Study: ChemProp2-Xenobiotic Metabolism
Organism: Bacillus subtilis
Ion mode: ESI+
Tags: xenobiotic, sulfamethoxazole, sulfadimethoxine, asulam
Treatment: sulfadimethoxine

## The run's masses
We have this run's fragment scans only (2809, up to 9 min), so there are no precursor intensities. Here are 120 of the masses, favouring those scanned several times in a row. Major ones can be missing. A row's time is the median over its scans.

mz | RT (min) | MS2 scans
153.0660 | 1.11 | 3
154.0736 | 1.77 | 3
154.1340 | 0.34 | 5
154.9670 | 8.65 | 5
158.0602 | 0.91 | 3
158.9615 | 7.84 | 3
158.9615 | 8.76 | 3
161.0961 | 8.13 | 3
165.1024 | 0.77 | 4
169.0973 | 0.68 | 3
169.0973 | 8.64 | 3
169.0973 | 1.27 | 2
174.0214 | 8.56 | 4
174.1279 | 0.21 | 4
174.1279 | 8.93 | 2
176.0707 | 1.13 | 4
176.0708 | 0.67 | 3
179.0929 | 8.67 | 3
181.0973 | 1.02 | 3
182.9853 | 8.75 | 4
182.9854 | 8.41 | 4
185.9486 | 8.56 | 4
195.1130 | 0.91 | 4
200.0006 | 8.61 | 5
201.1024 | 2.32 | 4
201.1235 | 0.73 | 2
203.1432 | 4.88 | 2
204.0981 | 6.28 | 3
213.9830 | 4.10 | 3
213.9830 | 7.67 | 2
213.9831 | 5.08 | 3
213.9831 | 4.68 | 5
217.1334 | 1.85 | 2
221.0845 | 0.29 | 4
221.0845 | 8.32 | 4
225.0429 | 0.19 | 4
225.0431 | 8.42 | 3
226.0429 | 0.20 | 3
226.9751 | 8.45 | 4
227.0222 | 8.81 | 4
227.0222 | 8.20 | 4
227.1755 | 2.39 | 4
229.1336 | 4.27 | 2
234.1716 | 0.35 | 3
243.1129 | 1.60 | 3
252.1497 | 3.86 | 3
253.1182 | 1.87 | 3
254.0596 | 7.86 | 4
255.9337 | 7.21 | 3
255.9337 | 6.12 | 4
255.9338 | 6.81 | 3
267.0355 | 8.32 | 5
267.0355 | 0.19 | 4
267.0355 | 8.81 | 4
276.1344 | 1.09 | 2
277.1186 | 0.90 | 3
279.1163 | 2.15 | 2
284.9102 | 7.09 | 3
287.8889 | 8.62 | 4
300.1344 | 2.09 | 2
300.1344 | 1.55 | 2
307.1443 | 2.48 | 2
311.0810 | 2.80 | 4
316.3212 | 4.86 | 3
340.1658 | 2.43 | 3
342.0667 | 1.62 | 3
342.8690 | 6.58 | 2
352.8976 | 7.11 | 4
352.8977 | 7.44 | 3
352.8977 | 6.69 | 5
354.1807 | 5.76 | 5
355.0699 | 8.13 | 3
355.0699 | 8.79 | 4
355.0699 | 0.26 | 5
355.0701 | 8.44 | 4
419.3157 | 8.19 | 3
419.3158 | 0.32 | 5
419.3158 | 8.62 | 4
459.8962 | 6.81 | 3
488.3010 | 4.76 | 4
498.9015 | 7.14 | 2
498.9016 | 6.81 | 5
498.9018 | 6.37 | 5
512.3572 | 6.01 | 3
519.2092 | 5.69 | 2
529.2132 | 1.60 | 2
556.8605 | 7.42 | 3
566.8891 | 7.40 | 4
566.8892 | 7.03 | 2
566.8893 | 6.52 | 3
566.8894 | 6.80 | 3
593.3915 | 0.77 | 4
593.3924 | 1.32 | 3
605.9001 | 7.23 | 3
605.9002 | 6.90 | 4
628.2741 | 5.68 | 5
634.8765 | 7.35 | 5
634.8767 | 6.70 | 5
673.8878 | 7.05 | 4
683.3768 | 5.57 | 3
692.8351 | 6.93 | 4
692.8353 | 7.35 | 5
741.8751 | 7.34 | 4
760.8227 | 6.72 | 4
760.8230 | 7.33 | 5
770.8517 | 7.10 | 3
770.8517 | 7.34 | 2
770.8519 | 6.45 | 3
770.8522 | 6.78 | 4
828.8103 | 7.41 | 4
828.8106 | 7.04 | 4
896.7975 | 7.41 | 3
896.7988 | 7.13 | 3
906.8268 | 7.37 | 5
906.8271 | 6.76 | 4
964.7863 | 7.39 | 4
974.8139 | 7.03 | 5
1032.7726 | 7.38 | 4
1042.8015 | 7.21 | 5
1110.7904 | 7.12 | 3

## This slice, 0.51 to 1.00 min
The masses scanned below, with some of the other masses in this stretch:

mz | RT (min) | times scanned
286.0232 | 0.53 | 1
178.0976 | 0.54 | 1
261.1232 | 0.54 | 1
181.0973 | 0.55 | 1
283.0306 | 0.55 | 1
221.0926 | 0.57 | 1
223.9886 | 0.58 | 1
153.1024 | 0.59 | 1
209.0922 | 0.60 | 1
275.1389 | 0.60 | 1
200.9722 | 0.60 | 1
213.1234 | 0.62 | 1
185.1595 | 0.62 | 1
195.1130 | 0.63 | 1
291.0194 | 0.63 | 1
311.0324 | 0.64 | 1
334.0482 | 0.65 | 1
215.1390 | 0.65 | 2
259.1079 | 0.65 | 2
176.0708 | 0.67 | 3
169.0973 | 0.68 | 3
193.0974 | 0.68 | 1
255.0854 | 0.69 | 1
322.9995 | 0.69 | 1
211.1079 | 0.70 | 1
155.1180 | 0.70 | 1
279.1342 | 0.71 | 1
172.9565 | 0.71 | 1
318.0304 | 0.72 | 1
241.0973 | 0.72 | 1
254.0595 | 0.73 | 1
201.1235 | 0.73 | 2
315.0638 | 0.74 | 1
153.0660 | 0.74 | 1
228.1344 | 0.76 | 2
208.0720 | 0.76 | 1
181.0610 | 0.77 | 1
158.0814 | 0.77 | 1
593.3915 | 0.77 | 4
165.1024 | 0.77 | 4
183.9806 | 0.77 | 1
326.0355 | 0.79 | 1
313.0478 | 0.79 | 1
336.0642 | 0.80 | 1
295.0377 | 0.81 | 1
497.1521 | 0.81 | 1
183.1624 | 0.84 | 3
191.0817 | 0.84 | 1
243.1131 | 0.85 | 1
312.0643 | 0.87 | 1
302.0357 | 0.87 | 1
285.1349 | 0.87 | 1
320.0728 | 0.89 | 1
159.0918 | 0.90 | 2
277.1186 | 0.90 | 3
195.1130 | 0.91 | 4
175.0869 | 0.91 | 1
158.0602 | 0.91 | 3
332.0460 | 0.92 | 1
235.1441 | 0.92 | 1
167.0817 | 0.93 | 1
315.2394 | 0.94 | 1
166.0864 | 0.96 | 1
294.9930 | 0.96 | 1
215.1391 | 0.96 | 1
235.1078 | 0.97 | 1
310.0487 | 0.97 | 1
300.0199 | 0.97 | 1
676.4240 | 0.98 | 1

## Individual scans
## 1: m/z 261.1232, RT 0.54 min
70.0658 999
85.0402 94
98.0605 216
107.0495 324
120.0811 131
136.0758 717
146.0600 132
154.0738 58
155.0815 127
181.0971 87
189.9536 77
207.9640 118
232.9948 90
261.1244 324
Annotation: cyclo(tyrosyl-prolyl), O=C1NC(Cc2ccc(O)cc2)C(=O)N2CCCC12 or a close isomer (C14H16N2O3, [M+H]+). This scan alone may not settle the call.
Assigned peaks:
70.0658 C4H8N+
85.0402 C3H5N2O+
98.0605 C5H8NO+
107.0495 C7H7O+
120.0811 C8H10N+
136.0758 C8H10NO+
146.0600 C9H8NO+
155.0815 C7H11N2O2+
181.0971 C9H13N2O2+ loss of C5H4O
261.1244 precursor

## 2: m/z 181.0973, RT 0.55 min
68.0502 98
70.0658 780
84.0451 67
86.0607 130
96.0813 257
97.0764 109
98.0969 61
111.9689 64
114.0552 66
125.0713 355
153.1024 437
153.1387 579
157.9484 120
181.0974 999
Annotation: Ion formula C9H13N2O2+; adduct and structure open. This scan alone may not settle the call.
Assigned peaks:
68.0502 C4H6N+
70.0658 C4H8N+
84.0451 C4H6NO+ loss of C5H7NO
86.0607 C4H8NO+ loss of C5H5NO
96.0813 C6H10N+ loss of C3H3NO2
97.0764 C5H9N2+ loss of C4H4O2
98.0969 C6H12N+ loss of C3HNO2
114.0552 C5H8NO2+ loss of C4H5N
125.0713 C6H9N2O+ loss of C3H4O
153.1024 C8H13N2O+ loss of CO
181.0974 precursor

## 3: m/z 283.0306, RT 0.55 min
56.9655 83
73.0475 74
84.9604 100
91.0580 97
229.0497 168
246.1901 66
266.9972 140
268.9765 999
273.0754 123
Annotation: Reads as inorganic or metal-containing ion.

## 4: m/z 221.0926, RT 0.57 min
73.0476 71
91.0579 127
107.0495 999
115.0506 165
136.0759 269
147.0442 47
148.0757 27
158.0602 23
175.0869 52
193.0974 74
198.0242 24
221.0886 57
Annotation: [M+H]+ of C11H12N2O3; probably O=C1CNC(=O)C(Cc2ccc(O)cc2)N1 or a near isomer.
Assigned peaks:
107.0495 C7H7O+
115.0506 C4H7N2O2+
136.0759 C8H10NO+ loss of C3H3NO2
147.0442 C9H7O2+ loss of C2H6N2O
175.0869 C10H11N2O+ loss of CH2O2
193.0974 C10H13N2O2+ loss of CO

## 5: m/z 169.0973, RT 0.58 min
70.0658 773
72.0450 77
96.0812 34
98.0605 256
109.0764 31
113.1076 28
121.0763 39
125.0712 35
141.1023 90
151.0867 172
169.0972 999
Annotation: Tentatively Cyclo(-Ala-Pro), CC1N=C(O)C2CCCN2C1=O or a related isomer (C8H12N2O2, [M+H]+). Likely class: Carboxylic acids and derivatives.
Ranked candidates for C8H12N2O2 [M+H]+:
Cyclo(-Ala-Pro), CC1N=C(O)C2CCCN2C1=O (41%)
none of these (59%)
Assigned peaks:
70.0658 C4H8N+ loss of C4H5NO2
72.0450 C3H6NO+ loss of C5H7NO
96.0812 C6H10N+ loss of C2H3NO2
98.0605 C5H8NO+ loss of C3H5NO
109.0764 C6H9N2+ loss of C2H4O2
121.0763 C7H9N2+ loss of CH4O2
125.0712 C6H9N2O+ loss of C2H4O
141.1023 C7H13N2O+ loss of CO
151.0867 C8H11N2O+ loss of H2O
169.0972 precursor

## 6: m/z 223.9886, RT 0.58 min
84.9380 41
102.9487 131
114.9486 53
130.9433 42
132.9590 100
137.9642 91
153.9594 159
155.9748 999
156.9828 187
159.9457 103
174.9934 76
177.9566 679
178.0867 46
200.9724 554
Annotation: Reads as inorganic or metal-containing ion.

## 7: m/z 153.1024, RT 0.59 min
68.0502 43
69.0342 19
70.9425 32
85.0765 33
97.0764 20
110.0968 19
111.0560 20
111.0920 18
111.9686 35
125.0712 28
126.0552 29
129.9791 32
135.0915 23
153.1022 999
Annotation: Ion C8H13N2O+, likely [M+H]+ of C8H12N2O; structure open.
Assigned peaks:
68.0502 C4H6N+ loss of C4H7NO
69.0342 C4H5O+ loss of C4H8N2
85.0765 C4H9N2+ loss of C4H4O
97.0764 C5H9N2+ loss of C3H4O
110.0968 C7H12N+ loss of HNCO
111.0560 C5H7N2O+ loss of C3H6
111.0920 C6H11N2+ loss of C2H2O
125.0712 C6H9N2O+ loss of C2H4
135.0915 C8H11N2+ loss of H2O
153.1022 precursor

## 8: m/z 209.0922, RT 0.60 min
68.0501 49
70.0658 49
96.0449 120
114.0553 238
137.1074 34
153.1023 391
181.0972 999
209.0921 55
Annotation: Ion formula C10H13N2O3+; adduct and structure open. Likely class: Carboxylic acids and derivatives.
Ranked candidates for C10H14N2O4 [M+H-H2O]+:
Pelopurin B, O=C1N2CCCC2(O)C(=O)N2CCCC12O (16%)
none of these (84%)
Assigned peaks:
68.0501 C4H6N+
70.0658 C4H8N+
96.0449 C5H6NO+
114.0553 C5H8NO2+ loss of C5H5NO
153.1023 C8H13N2O+ loss of C2O2
181.0972 C9H13N2O2+ loss of CO
209.0921 precursor

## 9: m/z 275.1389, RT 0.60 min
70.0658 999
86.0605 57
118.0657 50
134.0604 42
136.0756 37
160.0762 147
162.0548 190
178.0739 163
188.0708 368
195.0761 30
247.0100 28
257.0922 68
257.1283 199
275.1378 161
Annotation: Best ion formula, uncertain: C15H19N2O3+.
Assigned peaks:
70.0658 C4H8N+
86.0605 C4H8NO+
118.0657 C8H8N+
134.0604 C8H8NO+
160.0762 C10H10NO+
162.0548 C9H8NO2+
178.0739 C9H10N2O2+•
188.0708 C11H10NO2+ loss of C4H9NO
257.1283 C15H17N2O2+ loss of H2O
275.1378 precursor

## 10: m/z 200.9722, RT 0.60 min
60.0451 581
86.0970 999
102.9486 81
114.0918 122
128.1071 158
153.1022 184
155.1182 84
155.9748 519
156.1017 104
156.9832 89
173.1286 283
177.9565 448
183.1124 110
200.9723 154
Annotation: Reads as inorganic or metal-containing ion. This scan alone may not settle the call.

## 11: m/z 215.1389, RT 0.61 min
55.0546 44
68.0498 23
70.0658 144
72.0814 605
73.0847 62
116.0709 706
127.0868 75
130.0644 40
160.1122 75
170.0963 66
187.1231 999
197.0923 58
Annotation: Ion C10H19N2O3+, likely [M+H]+ of C10H18N2O3; structure open.
Assigned peaks:
55.0546 C4H7+
70.0658 C4H8N+
72.0814 C4H10N+
116.0709 C5H10NO2+ loss of C5H9NO
127.0868 C6H11N2O+ loss of C4H8O2
130.0644 C9H8N+

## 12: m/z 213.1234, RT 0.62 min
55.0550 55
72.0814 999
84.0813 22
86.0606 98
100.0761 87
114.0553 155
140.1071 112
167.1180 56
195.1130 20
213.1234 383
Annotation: Ion C10H17N2O3+, likely [M+H]+ of C10H16N2O3; structure open.
Ranked candidates for C10H16N2O3 [M+H]+:
CC(C)C1NC(=O)C2C(O)CCN2C1=O (18%)
staphyloamide B, CC(C)C1NC(=O)C2(O)CCCN2C1=O (11%)
CC(C)C1NC(=O)C2CC(O)CN2C1=O (10%)
none of these (61%)
Assigned peaks:
55.0550 C4H7+
72.0814 C4H10N+
86.0606 C4H8NO+
100.0761 C5H10NO+
114.0553 C5H8NO2+ loss of C5H9NO
140.1071 C8H14NO+ loss of C2H3NO2
167.1180 C9H15N2O+ loss of CH2O2
213.1234 precursor

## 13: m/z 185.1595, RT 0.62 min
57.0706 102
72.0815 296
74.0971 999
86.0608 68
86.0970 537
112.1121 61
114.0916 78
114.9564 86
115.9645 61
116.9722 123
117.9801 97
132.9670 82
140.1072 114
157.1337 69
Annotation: Unassigned.

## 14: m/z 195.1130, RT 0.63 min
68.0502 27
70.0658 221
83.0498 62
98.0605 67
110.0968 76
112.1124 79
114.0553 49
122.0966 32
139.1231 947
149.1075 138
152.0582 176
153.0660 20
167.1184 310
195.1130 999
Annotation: Ion formula C10H15N2O2+; adduct and structure open. Likely class: Carboxylic acids and derivatives.
Assigned peaks:
70.0658 C4H8N+
83.0498 C5H7O+
98.0605 C5H8NO+ loss of C5H7NO
110.0968 C7H12N+ loss of C3H3NO2
112.1124 C7H14N+ loss of C3HNO2
114.0553 C5H8NO2+ loss of C5H7N
139.1231 C8H15N2+ loss of C2O2
149.1075 C9H13N2+ loss of CH2O2
152.0582 C7H8N2O2+•
167.1184 C9H15N2O+ loss of CO
195.1130 precursor

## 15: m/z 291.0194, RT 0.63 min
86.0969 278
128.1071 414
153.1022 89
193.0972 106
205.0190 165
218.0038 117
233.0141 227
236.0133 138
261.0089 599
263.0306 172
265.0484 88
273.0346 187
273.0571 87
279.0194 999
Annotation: Likely iron adduct ion: FeC12H13NO4+.

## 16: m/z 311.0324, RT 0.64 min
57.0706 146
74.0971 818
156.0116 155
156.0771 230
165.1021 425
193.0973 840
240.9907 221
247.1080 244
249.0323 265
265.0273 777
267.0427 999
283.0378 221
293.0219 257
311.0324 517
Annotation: Precursor loses H2O to 293.0219, CO to 283.0378, CO2 to 267.0427, CH2O2 to 265.0273.

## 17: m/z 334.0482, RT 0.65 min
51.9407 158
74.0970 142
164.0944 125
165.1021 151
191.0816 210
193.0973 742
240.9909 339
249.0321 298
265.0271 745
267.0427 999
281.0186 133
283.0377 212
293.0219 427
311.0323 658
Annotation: Reads as metal adduct ion.

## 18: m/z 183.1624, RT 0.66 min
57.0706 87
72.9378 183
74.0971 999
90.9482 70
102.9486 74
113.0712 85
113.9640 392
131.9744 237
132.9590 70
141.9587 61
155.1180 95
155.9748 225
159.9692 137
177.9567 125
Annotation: No annotation.

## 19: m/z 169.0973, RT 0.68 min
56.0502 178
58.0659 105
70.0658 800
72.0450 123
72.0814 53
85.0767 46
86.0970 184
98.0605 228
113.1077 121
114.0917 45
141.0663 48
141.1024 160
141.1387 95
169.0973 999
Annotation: Ion C8H13N2O2+, likely [M+H]+ of C8H12N2O2; structure open.
Ranked candidates for C8H12N2O2 [M+H]+:
Cyclo(-Ala-Pro), CC1N=C(O)C2CCCN2C1=O (18%)
none of these (82%)
Assigned peaks:
56.0502 C3H6N+
58.0659 C3H8N+
70.0658 C4H8N+ loss of C4H5NO2
72.0450 C3H6NO+ loss of C5H7NO
72.0814 C4H10N+ loss of C4H3NO2
85.0767 C4H9N2+ loss of C4H4O2
86.0970 C5H12N+ loss of C3HNO2
98.0605 C5H8NO+ loss of C3H5NO
113.1077 C6H13N2+ loss of C2O2
114.0917 C6H12NO+ loss of C2HNO
141.0663 C6H9N2O2+ loss of C2H4
141.1024 C7H13N2O+ loss of CO
169.0973 precursor

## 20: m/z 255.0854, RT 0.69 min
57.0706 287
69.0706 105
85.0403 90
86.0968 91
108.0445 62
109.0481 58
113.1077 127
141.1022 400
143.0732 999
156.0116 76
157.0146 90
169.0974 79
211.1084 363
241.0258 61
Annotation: Ion C11H12N4NaO2+, likely [M+Na]+ of C11H12N4O2; structure open. This ion alone may not settle the call.
Assigned peaks:
57.0706 C4H9+
69.0706 C5H9+
85.0403 C3H5N2O+
108.0445 C6H6NO+
143.0732 C10H9N+•

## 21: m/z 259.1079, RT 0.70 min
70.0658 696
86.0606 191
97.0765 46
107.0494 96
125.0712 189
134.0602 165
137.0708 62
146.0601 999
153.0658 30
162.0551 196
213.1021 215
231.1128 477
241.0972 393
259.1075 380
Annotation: Ion C14H15N2O3+, likely [M+H]+ of C14H14N2O3; structure open.
Ranked candidates for C14H14N2O3 [M+H]+:
O=C1NC(=Cc2ccc(O)cc2)C(=O)N2CCCC12 (in silico) (13%)
O=C1C(=Cc2ccccc2)NC(=O)C2(O)CCCN12 (3%)
none of these (84%)
Assigned peaks:
70.0658 C4H8N+
86.0606 C4H8NO+
97.0765 C5H9N2+
107.0494 C7H7O+
125.0712 C6H9N2O+
134.0602 C8H8NO+
137.0708 C7H9N2O+
146.0601 C9H8NO+
162.0551 C9H8NO2+ loss of C5H7NO
213.1021 C13H13N2O+ loss of CH2O2
231.1128 C13H15N2O2+ loss of CO
241.0972 C14H13N2O2+ loss of H2O
259.1075 precursor

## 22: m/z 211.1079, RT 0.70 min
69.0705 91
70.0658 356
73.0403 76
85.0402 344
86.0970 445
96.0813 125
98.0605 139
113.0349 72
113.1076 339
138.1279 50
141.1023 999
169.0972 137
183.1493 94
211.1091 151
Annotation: Ion formula C10H15N2O3+; adduct and structure open.
Assigned peaks:
69.0705 C5H9+
70.0658 C4H8N+
73.0403 C2H5N2O+
85.0402 C3H5N2O+
86.0970 C5H12N+
96.0813 C6H10N+
98.0605 C5H8NO+
113.0349 C4H5N2O2+ loss of C6H10O
113.1076 C6H13N2+ loss of C4H2O3
141.1023 C7H13N2O+ loss of C3H2O2
169.0972 C8H13N2O2+ loss of C2H2O
211.1091 precursor

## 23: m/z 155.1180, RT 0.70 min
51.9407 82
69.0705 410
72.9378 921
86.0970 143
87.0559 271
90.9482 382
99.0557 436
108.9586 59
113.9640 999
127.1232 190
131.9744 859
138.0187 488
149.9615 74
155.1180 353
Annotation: Ion formula C8H15N2O+; adduct and structure open. This scan alone may not settle the call. Much of the strong signal is not assigned to this ion.

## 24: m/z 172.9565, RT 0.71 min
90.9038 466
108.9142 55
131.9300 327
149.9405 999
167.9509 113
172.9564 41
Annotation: Reads as inorganic or metal-containing ion.

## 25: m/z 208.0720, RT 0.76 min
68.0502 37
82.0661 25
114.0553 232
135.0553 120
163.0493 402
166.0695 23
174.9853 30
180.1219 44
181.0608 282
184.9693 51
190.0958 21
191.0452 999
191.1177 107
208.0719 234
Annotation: Ion formula C9H10N3O3+; adduct and structure open.
Assigned peaks:
114.0553 C5H8NO2+ loss of C4H2N2O
135.0553 C7H7N2O+ loss of C2H3NO2
181.0608 C8H9N2O3+ loss of HCN
191.0452 C9H7N2O3+ loss of NH3
208.0719 precursor

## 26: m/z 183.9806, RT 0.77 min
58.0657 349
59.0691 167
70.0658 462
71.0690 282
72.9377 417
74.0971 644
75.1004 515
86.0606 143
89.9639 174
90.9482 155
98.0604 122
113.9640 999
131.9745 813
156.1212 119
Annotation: Unknown.

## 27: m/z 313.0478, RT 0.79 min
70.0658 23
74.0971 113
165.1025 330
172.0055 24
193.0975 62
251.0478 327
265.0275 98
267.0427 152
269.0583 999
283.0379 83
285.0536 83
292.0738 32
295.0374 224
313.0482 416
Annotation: Precursor loses H2O to 295.0374, CO2 to 269.0583, CH2O2 to 267.0427.

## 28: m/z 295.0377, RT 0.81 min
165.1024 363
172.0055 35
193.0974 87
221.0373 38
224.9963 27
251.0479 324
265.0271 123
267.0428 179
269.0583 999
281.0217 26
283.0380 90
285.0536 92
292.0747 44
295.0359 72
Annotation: Precursor loses CO to 267.0428, CH2O to 265.0271, CO2 to 251.0479.

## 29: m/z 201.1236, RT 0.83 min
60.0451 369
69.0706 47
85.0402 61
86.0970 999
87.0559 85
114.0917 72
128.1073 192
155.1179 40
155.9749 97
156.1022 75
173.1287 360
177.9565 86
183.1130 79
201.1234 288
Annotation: Ion C9H17N2O3+, likely [M+H]+ of C9H16N2O3; structure open.
Assigned peaks:
60.0451 C2H6NO+
69.0706 C5H9+
85.0402 C3H5N2O+
86.0970 C5H12N+
87.0559 C3H7N2O+
114.0917 C6H12NO+ loss of C3H5NO2
128.1073 C7H14NO+ loss of C2H3NO2
156.1022 C8H14NO2+ loss of CH3NO
173.1287 C8H17N2O2+ loss of CO
183.1130 C9H15N2O2+ loss of H2O
201.1234 precursor

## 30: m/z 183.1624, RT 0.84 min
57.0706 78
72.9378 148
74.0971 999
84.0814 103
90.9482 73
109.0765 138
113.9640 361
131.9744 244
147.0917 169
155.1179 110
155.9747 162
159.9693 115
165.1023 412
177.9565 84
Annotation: Small ions: 109.0765 C6H9N2+, 84.0814 C5H10N+.

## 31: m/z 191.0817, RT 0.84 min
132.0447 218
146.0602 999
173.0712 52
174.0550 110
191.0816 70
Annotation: Ion formula C10H11N2O2+; adduct and structure open.
Ranked candidates for C10H10N2O2 [M+H]+:
2-(2-hydroxy-3H-indol-3-yl)acetamide, NC(=O)CC1C(O)=Nc2ccccc21 (18%)
2-hydroxy-3,4-dihydroquinoline-4-carboxamide, NC(=O)C1CC(O)=Nc2ccccc21 (5%)
none of these (77%)
Assigned peaks:
132.0447 C8H6NO+ loss of C2H5NO
146.0602 C9H8NO+ loss of CH3NO
173.0712 C10H9N2O+ loss of H2O
174.0550 C10H8NO2+ loss of NH3
191.0816 precursor

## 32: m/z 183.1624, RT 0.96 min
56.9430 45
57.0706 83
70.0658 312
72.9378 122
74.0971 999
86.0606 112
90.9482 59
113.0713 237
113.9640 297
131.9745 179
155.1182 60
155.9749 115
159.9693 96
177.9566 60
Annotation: Unassigned.

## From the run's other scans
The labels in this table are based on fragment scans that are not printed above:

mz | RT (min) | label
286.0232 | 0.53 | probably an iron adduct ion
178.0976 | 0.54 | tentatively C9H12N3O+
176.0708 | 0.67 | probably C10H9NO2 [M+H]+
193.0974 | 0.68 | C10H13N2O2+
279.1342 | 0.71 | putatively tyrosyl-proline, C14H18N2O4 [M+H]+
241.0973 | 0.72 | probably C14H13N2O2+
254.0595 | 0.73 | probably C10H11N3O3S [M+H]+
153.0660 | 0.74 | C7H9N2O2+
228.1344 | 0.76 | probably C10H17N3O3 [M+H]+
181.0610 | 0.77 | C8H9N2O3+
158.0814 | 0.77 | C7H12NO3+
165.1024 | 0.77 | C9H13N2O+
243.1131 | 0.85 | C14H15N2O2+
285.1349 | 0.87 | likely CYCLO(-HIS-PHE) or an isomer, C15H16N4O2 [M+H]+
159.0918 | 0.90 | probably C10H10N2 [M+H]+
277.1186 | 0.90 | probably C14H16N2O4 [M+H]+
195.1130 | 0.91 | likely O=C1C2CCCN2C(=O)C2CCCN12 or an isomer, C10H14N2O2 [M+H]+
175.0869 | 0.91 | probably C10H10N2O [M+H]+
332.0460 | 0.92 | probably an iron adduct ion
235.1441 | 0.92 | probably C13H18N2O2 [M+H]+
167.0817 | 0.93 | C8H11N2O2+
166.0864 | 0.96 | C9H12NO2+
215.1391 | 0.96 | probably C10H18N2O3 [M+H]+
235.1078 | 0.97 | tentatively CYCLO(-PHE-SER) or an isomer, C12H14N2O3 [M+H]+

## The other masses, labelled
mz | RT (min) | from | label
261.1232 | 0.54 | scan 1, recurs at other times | likely cyclo(tyrosyl-prolyl) or an isomer, C14H16N2O3 [M+H]+ (perhaps background, or a peak's tail)
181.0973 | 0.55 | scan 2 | probably C9H13N2O2+
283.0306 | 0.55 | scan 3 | probably an inorganic or metal-containing ion
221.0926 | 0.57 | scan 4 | likely O=C1CNC(=O)C(Cc2ccc(O)cc2)N1 or an isomer, C11H12N2O3 [M+H]+
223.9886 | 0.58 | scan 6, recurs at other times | probably an inorganic or metal-containing ion (perhaps background, or a peak's tail)
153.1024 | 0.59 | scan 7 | probably C8H12N2O [M+H]+
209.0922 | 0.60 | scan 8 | C10H13N2O3+
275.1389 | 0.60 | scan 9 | tentatively C15H19N2O3+
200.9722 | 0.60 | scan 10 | probably an inorganic or metal-containing ion
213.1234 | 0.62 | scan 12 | probably C10H16N2O3 [M+H]+
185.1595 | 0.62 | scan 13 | no label
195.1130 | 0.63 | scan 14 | C10H15N2O2+
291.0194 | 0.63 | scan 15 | probably an iron adduct ion
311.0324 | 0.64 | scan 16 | no label
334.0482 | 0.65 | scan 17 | probably a metal adduct ion
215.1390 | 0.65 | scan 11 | probably C10H18N2O3 [M+H]+
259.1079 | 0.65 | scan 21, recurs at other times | probably C14H14N2O3 [M+H]+ (perhaps background, or a peak's tail)
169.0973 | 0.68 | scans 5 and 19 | tentatively Cyclo(-Ala-Pro) or an isomer, C8H12N2O2 [M+H]+
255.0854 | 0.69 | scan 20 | probably C11H12N4O2 [M+Na]+
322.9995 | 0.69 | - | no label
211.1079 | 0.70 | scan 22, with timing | probably [M+H-NH3]+ of the molecule that gives 228.1344 (C10H17N3O3)
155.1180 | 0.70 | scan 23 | probably C8H15N2O+ (the spectrum may be mixed)
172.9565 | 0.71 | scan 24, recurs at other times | probably an inorganic or metal-containing ion (perhaps background, or a peak's tail)
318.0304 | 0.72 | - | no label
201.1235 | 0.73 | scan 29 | probably C9H16N2O3 [M+H]+
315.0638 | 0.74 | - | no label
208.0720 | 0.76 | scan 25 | C9H10N3O3+
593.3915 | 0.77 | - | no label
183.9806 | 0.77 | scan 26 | no label
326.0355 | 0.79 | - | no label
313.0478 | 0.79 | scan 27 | no label
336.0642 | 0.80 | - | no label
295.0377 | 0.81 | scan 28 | no label
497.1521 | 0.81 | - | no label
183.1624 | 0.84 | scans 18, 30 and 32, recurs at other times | no label (perhaps background, or a peak's tail)
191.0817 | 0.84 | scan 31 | C10H11N2O2+
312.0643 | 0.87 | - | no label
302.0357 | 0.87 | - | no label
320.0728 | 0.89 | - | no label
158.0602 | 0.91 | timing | probably [M+H-NH3]+ of the molecule that gives 175.0869 (C10H10N2O)
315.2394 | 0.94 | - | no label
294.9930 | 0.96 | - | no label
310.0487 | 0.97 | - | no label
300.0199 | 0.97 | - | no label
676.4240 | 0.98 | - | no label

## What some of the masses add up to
- At 0.76 min, 2 masses probably come from one molecule, C10H17N3O3: 228.1344 [M+H]+ and 211.1079 [M+H-NH3]+.
- At 0.91 min, 2 masses probably come from one molecule, C10H10N2O: 175.0869 [M+H]+ and 158.0602 [M+H-NH3]+.